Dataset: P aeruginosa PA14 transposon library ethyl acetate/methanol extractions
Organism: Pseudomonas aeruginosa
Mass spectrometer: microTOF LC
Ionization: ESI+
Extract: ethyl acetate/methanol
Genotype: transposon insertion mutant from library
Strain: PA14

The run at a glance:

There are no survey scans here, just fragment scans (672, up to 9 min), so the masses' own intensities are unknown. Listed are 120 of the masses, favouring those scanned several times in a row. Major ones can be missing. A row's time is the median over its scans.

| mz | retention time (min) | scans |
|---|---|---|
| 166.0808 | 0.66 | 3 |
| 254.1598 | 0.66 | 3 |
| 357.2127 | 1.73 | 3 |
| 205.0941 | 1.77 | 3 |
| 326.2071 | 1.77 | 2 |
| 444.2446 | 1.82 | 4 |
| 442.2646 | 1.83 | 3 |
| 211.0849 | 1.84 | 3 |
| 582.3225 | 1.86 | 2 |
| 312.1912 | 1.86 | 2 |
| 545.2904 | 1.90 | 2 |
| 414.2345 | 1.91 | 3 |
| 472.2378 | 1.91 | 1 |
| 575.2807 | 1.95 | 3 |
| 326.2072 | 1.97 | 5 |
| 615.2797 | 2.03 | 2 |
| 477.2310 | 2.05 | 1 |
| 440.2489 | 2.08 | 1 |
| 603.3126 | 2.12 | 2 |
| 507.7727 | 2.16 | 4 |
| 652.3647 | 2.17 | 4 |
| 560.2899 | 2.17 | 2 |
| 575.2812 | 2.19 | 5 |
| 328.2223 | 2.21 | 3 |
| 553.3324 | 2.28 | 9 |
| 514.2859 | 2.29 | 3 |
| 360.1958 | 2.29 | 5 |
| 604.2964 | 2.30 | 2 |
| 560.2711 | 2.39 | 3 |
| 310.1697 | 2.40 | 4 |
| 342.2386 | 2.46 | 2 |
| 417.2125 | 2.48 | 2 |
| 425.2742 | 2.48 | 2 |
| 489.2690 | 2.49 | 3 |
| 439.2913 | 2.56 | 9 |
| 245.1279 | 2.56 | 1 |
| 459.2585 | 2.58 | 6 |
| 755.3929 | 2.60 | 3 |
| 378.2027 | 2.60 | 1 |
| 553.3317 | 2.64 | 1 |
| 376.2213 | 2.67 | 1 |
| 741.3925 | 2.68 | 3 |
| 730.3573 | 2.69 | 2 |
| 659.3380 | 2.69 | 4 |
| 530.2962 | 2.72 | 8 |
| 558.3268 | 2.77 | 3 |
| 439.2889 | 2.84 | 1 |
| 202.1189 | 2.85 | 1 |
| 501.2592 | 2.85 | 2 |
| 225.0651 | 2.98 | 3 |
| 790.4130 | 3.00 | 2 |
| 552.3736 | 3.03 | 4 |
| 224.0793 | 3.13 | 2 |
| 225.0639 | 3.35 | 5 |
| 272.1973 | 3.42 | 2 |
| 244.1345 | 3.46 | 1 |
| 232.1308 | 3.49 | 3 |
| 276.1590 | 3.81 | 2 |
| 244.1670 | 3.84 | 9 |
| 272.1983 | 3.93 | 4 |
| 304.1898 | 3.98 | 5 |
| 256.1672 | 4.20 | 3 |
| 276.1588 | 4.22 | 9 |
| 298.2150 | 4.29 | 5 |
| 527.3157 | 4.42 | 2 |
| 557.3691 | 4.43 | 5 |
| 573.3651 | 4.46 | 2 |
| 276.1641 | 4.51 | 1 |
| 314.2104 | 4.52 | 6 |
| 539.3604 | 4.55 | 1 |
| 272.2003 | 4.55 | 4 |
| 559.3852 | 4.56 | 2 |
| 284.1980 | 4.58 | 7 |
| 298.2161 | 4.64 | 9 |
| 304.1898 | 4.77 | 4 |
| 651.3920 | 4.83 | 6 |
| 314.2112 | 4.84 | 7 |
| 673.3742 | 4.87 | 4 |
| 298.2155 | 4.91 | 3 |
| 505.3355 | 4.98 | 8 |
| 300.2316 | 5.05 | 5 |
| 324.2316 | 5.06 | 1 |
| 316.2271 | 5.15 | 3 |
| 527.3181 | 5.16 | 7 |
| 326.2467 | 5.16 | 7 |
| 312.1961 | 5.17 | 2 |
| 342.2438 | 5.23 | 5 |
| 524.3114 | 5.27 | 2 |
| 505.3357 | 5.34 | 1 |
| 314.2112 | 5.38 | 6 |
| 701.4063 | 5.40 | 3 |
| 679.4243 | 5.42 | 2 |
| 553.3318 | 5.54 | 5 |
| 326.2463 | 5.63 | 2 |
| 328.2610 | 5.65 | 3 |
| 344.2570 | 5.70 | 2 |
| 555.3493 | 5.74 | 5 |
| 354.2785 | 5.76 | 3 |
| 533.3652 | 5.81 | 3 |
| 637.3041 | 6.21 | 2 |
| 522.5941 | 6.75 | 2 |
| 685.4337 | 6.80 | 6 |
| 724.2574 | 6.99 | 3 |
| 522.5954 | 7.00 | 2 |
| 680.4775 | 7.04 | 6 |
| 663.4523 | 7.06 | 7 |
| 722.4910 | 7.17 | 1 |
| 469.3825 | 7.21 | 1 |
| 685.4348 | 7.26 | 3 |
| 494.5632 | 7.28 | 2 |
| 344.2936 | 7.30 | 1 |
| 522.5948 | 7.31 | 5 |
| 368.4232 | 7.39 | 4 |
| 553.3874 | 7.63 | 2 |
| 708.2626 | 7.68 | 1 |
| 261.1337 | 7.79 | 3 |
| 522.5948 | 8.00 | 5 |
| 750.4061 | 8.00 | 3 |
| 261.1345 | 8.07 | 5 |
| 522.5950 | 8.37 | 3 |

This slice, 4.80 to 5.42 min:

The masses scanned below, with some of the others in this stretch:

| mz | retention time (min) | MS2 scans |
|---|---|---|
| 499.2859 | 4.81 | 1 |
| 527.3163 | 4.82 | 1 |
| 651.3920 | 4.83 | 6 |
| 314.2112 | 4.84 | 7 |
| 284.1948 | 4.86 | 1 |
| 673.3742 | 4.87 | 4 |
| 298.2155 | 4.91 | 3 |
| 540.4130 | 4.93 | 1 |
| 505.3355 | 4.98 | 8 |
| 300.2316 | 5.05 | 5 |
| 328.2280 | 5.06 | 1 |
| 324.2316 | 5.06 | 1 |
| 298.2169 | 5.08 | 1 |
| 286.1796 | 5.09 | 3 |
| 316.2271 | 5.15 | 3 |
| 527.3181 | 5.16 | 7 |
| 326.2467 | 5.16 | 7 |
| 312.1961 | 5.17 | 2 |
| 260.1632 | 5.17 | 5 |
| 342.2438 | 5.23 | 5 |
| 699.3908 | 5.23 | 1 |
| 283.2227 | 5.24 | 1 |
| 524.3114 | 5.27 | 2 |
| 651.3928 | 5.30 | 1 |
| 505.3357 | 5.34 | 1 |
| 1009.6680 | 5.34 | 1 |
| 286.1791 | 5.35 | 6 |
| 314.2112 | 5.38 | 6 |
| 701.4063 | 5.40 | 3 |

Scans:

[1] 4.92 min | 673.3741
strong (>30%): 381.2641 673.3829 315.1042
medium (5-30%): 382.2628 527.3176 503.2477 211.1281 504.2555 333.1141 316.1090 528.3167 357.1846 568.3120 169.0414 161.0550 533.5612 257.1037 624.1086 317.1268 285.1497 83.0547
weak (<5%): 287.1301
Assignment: Tentatively Rha-Rha-C10-C10, CCCCCCCC(CC(=O)O)OC(=O)CC(CCCCCCC)OC1OC(C)C(O)C(O)C1OC1OC(C)C(O)C(O)C1O or a related isomer (C32H58O13, [M+Na]+). (p = 0.64). Class: Fatty Acyls.
Fragment ions:
  m/z 211.1281 C10H20NaO3+
  m/z 257.1037 C12H17O6+
  m/z 285.1497 C18H21O3+
  m/z 287.1301 C17H19O4+
  m/z 527.3176 C26H48NaO9+
  m/z 673.3829 precursor

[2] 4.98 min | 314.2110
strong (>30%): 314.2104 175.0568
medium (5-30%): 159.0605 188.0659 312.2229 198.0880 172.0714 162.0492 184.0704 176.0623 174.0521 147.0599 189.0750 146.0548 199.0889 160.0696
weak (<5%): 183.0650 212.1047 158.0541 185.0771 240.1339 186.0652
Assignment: Best ion formula, uncertain: C20H28NO2+. This scan alone may not settle the call. Some main peaks are unassigned, so the spectrum may be mixed.

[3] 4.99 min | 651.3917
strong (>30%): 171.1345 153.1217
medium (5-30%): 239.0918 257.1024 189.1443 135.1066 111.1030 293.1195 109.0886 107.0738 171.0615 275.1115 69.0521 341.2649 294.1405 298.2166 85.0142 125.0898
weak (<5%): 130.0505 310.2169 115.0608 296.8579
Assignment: Elutes with scan 1, and together they fit one molecule, C32H58O13, as [M+Na]+ there and [M+H]+ here. That would make the ion C32H59O13+.

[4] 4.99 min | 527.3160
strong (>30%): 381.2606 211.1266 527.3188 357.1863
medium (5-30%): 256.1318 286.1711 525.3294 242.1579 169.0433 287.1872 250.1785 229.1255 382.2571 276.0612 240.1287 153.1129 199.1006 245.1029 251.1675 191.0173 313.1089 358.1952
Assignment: Tentatively Rha-C10-C10, CCCCCCCC(CC(=O)O)OC(=O)CC(CCCCCCC)OC1OC(C)C(O)C(O)C1O or a related isomer (C26H48O9, [M+Na]+). (p = 0.60).
Fragment ions:
  m/z 245.1029 C11H17O6+
  m/z 287.1872 C15H27O5+
  m/z 357.1863 C16H30NaO7+
  m/z 381.2606 C20H38NaO5+
  m/z 527.3188 precursor

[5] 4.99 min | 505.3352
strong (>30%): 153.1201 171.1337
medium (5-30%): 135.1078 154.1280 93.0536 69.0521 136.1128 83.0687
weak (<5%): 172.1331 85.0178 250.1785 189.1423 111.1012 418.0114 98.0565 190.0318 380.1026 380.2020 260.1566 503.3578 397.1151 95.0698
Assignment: Best ion formula, uncertain: C26H49O9+. This scan alone may not settle the call. Some main peaks are unassigned, so the spectrum may be mixed.

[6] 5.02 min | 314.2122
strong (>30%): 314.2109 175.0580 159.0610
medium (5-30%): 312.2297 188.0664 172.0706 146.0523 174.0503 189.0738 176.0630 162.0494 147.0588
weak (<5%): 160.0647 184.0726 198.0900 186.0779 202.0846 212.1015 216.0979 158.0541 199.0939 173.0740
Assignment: Best ion formula, uncertain: C20H28NO2+. Some main peaks are unassigned, so the spectrum may be mixed.

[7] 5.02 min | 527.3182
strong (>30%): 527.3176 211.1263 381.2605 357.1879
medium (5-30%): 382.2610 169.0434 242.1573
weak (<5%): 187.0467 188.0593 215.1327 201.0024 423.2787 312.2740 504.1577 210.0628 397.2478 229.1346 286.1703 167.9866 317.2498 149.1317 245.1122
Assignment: Composition C26H48NaO9+; not identified further. (p = 1.00). Class: Fatty Acyls.
Fragment ions:
  m/z 187.0467 C4H11O8+
  m/z 381.2605 C20H38NaO5+
  m/z 397.2478 C18H37O9+
  m/z 423.2787 C24H39O6+
  m/z 527.3176 precursor

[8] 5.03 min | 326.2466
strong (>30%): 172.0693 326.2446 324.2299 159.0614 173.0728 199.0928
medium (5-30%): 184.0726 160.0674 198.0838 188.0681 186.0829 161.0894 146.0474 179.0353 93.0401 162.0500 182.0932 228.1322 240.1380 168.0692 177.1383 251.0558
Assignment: Best ion formula, uncertain: C22H32NO+. This scan alone may not settle the call. Some main peaks are unassigned, so the spectrum may be mixed.

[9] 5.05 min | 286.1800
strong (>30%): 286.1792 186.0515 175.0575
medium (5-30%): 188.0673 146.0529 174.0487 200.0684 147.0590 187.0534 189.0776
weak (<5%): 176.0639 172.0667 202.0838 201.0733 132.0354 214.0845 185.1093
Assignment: Probably not a sample metabolite as such: calcium adduct ion, CaC15H29NNa+. (p = 0.79)

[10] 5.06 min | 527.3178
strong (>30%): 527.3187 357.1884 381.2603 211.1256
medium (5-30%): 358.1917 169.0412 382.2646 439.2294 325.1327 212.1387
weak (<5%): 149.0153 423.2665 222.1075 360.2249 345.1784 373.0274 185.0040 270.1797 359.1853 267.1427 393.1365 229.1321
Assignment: Likely Rha-C10-C10, CCCCCCCC(CC(=O)O)OC(=O)CC(CCCCCCC)OC1OC(C)C(O)C(O)C1O or a close isomer (C26H48O9, [M+Na]+). (p = 0.77). Class: Fatty Acyls.
Fragment ions:
  m/z 185.0040 C5H6NaO6+
  m/z 267.1427 C11H23O7+
  m/z 381.2603 C20H38NaO5+
  m/z 423.2665 C22H40NaO6+
  m/z 439.2294 C21H36NaO8+
  m/z 527.3187 precursor

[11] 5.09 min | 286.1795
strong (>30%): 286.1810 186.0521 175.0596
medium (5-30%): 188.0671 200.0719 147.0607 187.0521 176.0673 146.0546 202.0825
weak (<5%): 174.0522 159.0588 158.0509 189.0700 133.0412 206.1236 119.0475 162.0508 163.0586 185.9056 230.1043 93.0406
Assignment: Probably not a sample metabolite as such: calcium adduct ion, CaC15H29NNa+. (p = 0.79)

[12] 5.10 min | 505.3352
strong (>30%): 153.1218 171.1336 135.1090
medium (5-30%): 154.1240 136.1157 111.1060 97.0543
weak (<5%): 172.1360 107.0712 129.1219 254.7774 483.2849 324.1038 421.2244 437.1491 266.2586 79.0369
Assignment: Best ion formula, uncertain: C26H49O9+. This scan alone may not settle the call. Some main peaks are unassigned, so the spectrum may be mixed.

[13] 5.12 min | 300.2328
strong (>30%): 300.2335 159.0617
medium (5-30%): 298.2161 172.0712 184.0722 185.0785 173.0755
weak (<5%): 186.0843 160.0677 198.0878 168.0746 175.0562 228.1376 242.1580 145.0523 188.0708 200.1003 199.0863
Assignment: Best ion formula, uncertain: C20H30NO+. This scan alone may not settle the call.

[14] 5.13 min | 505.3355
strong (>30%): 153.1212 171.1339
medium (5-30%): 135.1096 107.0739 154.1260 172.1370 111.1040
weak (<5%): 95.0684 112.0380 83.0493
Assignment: Best ion formula, uncertain: C26H49O9+. This scan alone may not settle the call. Some main peaks are unassigned, so the spectrum may be mixed.

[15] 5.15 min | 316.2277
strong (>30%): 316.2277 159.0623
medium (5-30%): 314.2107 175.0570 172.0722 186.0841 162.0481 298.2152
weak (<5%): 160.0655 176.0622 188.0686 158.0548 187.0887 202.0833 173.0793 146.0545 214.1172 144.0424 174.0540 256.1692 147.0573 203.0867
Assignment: Best ion formula, uncertain: C20H30NO2+. This scan alone may not settle the call.

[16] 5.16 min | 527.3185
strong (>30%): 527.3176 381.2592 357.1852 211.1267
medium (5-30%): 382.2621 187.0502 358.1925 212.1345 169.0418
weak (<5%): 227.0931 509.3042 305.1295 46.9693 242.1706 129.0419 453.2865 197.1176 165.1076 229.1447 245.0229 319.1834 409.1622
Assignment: Likely Rha-C10-C10, CCCCCCCC(CC(=O)O)OC(=O)CC(CCCCCCC)OC1OC(C)C(O)C(O)C1O or a close isomer (C26H48O9, [M+Na]+). (p = 0.77). Class: Fatty Acyls.
Fragment ions:
  m/z 227.0931 C11H15O5+
  m/z 357.1852 C16H30NaO7+
  m/z 381.2592 C20H38NaO5+
  m/z 509.3042 C26H46NaO8+
  m/z 527.3176 precursor

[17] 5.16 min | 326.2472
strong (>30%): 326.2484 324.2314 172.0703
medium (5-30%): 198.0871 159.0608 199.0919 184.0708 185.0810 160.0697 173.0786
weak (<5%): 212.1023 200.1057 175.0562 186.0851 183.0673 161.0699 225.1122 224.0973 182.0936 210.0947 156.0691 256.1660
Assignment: Best ion formula, uncertain: C22H32NO+. This scan alone may not settle the call.

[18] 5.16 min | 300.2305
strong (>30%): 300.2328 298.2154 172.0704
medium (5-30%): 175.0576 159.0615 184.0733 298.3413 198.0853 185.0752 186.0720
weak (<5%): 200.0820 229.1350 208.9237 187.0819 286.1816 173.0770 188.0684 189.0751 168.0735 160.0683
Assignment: Best ion formula, uncertain: C20H30NO+. This scan alone may not settle the call.

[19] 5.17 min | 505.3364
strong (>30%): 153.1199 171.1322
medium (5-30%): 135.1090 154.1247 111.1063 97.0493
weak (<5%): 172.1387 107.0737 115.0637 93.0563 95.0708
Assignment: Best ion formula, uncertain: C26H49O9+. This scan alone may not settle the call. Some main peaks are unassigned, so the spectrum may be mixed.

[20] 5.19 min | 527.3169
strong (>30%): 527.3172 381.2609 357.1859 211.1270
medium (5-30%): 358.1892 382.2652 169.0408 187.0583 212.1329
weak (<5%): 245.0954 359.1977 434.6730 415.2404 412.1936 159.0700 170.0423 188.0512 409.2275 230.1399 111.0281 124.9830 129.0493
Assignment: Likely Rha-C10-C10, CCCCCCCC(CC(=O)O)OC(=O)CC(CCCCCCC)OC1OC(C)C(O)C(O)C1O or a close isomer (C26H48O9, [M+Na]+). (p = 0.77). Class: Fatty Acyls.
Fragment ions:
  m/z 357.1859 C16H30NaO7+
  m/z 381.2609 C20H38NaO5+

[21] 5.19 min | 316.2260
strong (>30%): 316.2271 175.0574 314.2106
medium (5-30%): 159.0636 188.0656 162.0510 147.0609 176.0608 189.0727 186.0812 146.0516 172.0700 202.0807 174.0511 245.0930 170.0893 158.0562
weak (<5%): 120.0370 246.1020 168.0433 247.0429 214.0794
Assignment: Best ion formula, uncertain: C20H30NO2+. This scan alone may not settle the call. Some main peaks are unassigned, so the spectrum may be mixed.

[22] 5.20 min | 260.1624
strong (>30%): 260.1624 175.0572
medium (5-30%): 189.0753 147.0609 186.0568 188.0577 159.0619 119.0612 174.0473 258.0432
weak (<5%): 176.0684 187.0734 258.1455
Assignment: Composition C16H22NO2+; not identified further. Some main peaks are unassigned, so the spectrum may be mixed.

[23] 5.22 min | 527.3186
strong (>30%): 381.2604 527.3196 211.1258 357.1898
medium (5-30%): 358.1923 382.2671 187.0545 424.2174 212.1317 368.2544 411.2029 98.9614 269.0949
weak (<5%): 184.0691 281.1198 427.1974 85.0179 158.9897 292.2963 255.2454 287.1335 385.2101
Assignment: Likely Rha-C10-C10, CCCCCCCC(CC(=O)O)OC(=O)CC(CCCCCCC)OC1OC(C)C(O)C(O)C1O or a close isomer (C26H48O9, [M+Na]+). (p = 0.78). Class: Fatty Acyls.
Fragment ions:
  m/z 381.2604 C20H38NaO5+
  m/z 411.2029 C19H32NaO8+
  m/z 427.1974 C19H32NaO9+
  m/z 527.3196 precursor

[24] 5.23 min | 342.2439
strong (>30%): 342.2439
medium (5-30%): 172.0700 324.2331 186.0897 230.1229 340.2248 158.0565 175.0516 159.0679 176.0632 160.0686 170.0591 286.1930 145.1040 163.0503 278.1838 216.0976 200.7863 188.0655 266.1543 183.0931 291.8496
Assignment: Best ion formula, uncertain: C22H32NO2+.

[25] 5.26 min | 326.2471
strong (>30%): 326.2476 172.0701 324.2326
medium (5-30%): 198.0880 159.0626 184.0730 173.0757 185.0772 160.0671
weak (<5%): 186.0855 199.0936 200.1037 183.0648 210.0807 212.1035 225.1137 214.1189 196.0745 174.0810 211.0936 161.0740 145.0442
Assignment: Best ion formula, uncertain: C22H32NO+. This scan alone may not settle the call.

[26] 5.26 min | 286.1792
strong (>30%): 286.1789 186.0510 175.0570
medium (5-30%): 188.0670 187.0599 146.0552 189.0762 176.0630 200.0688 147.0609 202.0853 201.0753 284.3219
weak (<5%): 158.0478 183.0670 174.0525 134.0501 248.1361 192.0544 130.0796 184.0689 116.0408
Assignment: Best ion formula, uncertain: C18H24NO2+. This scan alone may not settle the call. Some main peaks are unassigned, so the spectrum may be mixed.

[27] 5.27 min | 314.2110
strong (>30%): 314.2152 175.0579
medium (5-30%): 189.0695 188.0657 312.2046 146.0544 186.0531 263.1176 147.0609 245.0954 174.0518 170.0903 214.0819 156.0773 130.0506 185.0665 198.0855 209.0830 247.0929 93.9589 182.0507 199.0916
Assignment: Best ion formula, uncertain: C20H28NO2+. Some main peaks are unassigned, so the spectrum may be mixed.

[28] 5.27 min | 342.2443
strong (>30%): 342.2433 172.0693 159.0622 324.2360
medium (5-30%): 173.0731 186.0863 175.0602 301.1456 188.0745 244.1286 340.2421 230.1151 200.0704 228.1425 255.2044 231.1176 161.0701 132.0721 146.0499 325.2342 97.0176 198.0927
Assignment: Best ion formula, uncertain: C22H32NO2+. This scan alone may not settle the call. Some main peaks are unassigned, so the spectrum may be mixed.

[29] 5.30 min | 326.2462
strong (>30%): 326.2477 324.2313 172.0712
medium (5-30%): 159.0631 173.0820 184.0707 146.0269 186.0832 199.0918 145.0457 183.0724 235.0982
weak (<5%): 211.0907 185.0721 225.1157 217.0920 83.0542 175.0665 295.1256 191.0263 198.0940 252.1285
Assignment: Best ion formula, uncertain: C22H32NO+. This scan alone may not settle the call.

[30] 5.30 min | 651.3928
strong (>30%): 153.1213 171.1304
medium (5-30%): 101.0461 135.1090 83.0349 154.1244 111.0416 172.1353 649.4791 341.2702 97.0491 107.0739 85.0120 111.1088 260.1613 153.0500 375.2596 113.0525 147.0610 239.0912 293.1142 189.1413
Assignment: Best ion formula, uncertain: C32H59O13+. This scan alone may not settle the call. Some main peaks are unassigned, so the spectrum may be mixed.

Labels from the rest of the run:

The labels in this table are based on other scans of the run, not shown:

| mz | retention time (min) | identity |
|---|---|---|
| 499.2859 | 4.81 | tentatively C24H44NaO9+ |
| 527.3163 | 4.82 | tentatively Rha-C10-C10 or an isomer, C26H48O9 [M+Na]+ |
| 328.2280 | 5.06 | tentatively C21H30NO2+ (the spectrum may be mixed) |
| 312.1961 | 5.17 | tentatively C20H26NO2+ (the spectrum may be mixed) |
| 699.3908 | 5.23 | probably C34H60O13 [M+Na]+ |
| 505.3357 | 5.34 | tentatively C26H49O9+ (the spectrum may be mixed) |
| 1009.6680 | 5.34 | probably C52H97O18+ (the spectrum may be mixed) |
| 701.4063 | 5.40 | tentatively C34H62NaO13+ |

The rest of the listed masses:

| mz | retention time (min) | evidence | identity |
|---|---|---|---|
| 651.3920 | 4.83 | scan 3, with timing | probably [M+H]+ of the molecule that gives 673.3742 (tentatively Rha-Rha-C10-C10 or an isomer) |
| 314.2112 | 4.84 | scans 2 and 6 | tentatively C20H28NO2+ (the spectrum may be mixed) |
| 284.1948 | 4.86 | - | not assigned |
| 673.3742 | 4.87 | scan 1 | tentatively Rha-Rha-C10-C10 or an isomer, C32H58O13 [M+Na]+ |
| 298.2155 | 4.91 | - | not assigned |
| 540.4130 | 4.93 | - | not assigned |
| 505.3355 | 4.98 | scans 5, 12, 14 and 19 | tentatively C26H49O9+ (the spectrum may be mixed) |
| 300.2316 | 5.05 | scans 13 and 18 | tentatively C20H30NO+ |
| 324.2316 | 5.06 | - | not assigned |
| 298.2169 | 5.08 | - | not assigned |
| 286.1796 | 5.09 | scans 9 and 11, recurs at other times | probably a calcium adduct ion (perhaps background, or a peak's tail) |
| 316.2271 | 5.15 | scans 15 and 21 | tentatively C20H30NO2+ |
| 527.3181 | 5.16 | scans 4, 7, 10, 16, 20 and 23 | likely Rha-C10-C10 or an isomer, C26H48O9 [M+Na]+ |
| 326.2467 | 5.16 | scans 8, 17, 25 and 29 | tentatively C22H32NO+ (the spectrum may be mixed) |
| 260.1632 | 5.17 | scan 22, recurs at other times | probably C16H22NO2+ (the spectrum may be mixed) (perhaps background, or a peak's tail) |
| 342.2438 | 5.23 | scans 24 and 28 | tentatively C22H32NO2+ |
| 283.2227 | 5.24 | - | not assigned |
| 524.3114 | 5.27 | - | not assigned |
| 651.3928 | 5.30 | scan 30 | tentatively C32H59O13+ (the spectrum may be mixed) |
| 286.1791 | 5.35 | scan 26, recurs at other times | tentatively C18H24NO2+ (the spectrum may be mixed) (perhaps background, or a peak's tail) |
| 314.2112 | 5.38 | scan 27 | tentatively C20H28NO2+ (the spectrum may be mixed) |

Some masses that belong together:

- At 4.87 min, 2 masses probably come from one molecule, tentatively Rha-Rha-C10-C10 or an isomer (C32H58O13): 673.3742 [M+Na]+ and 651.3920 [M+H]+.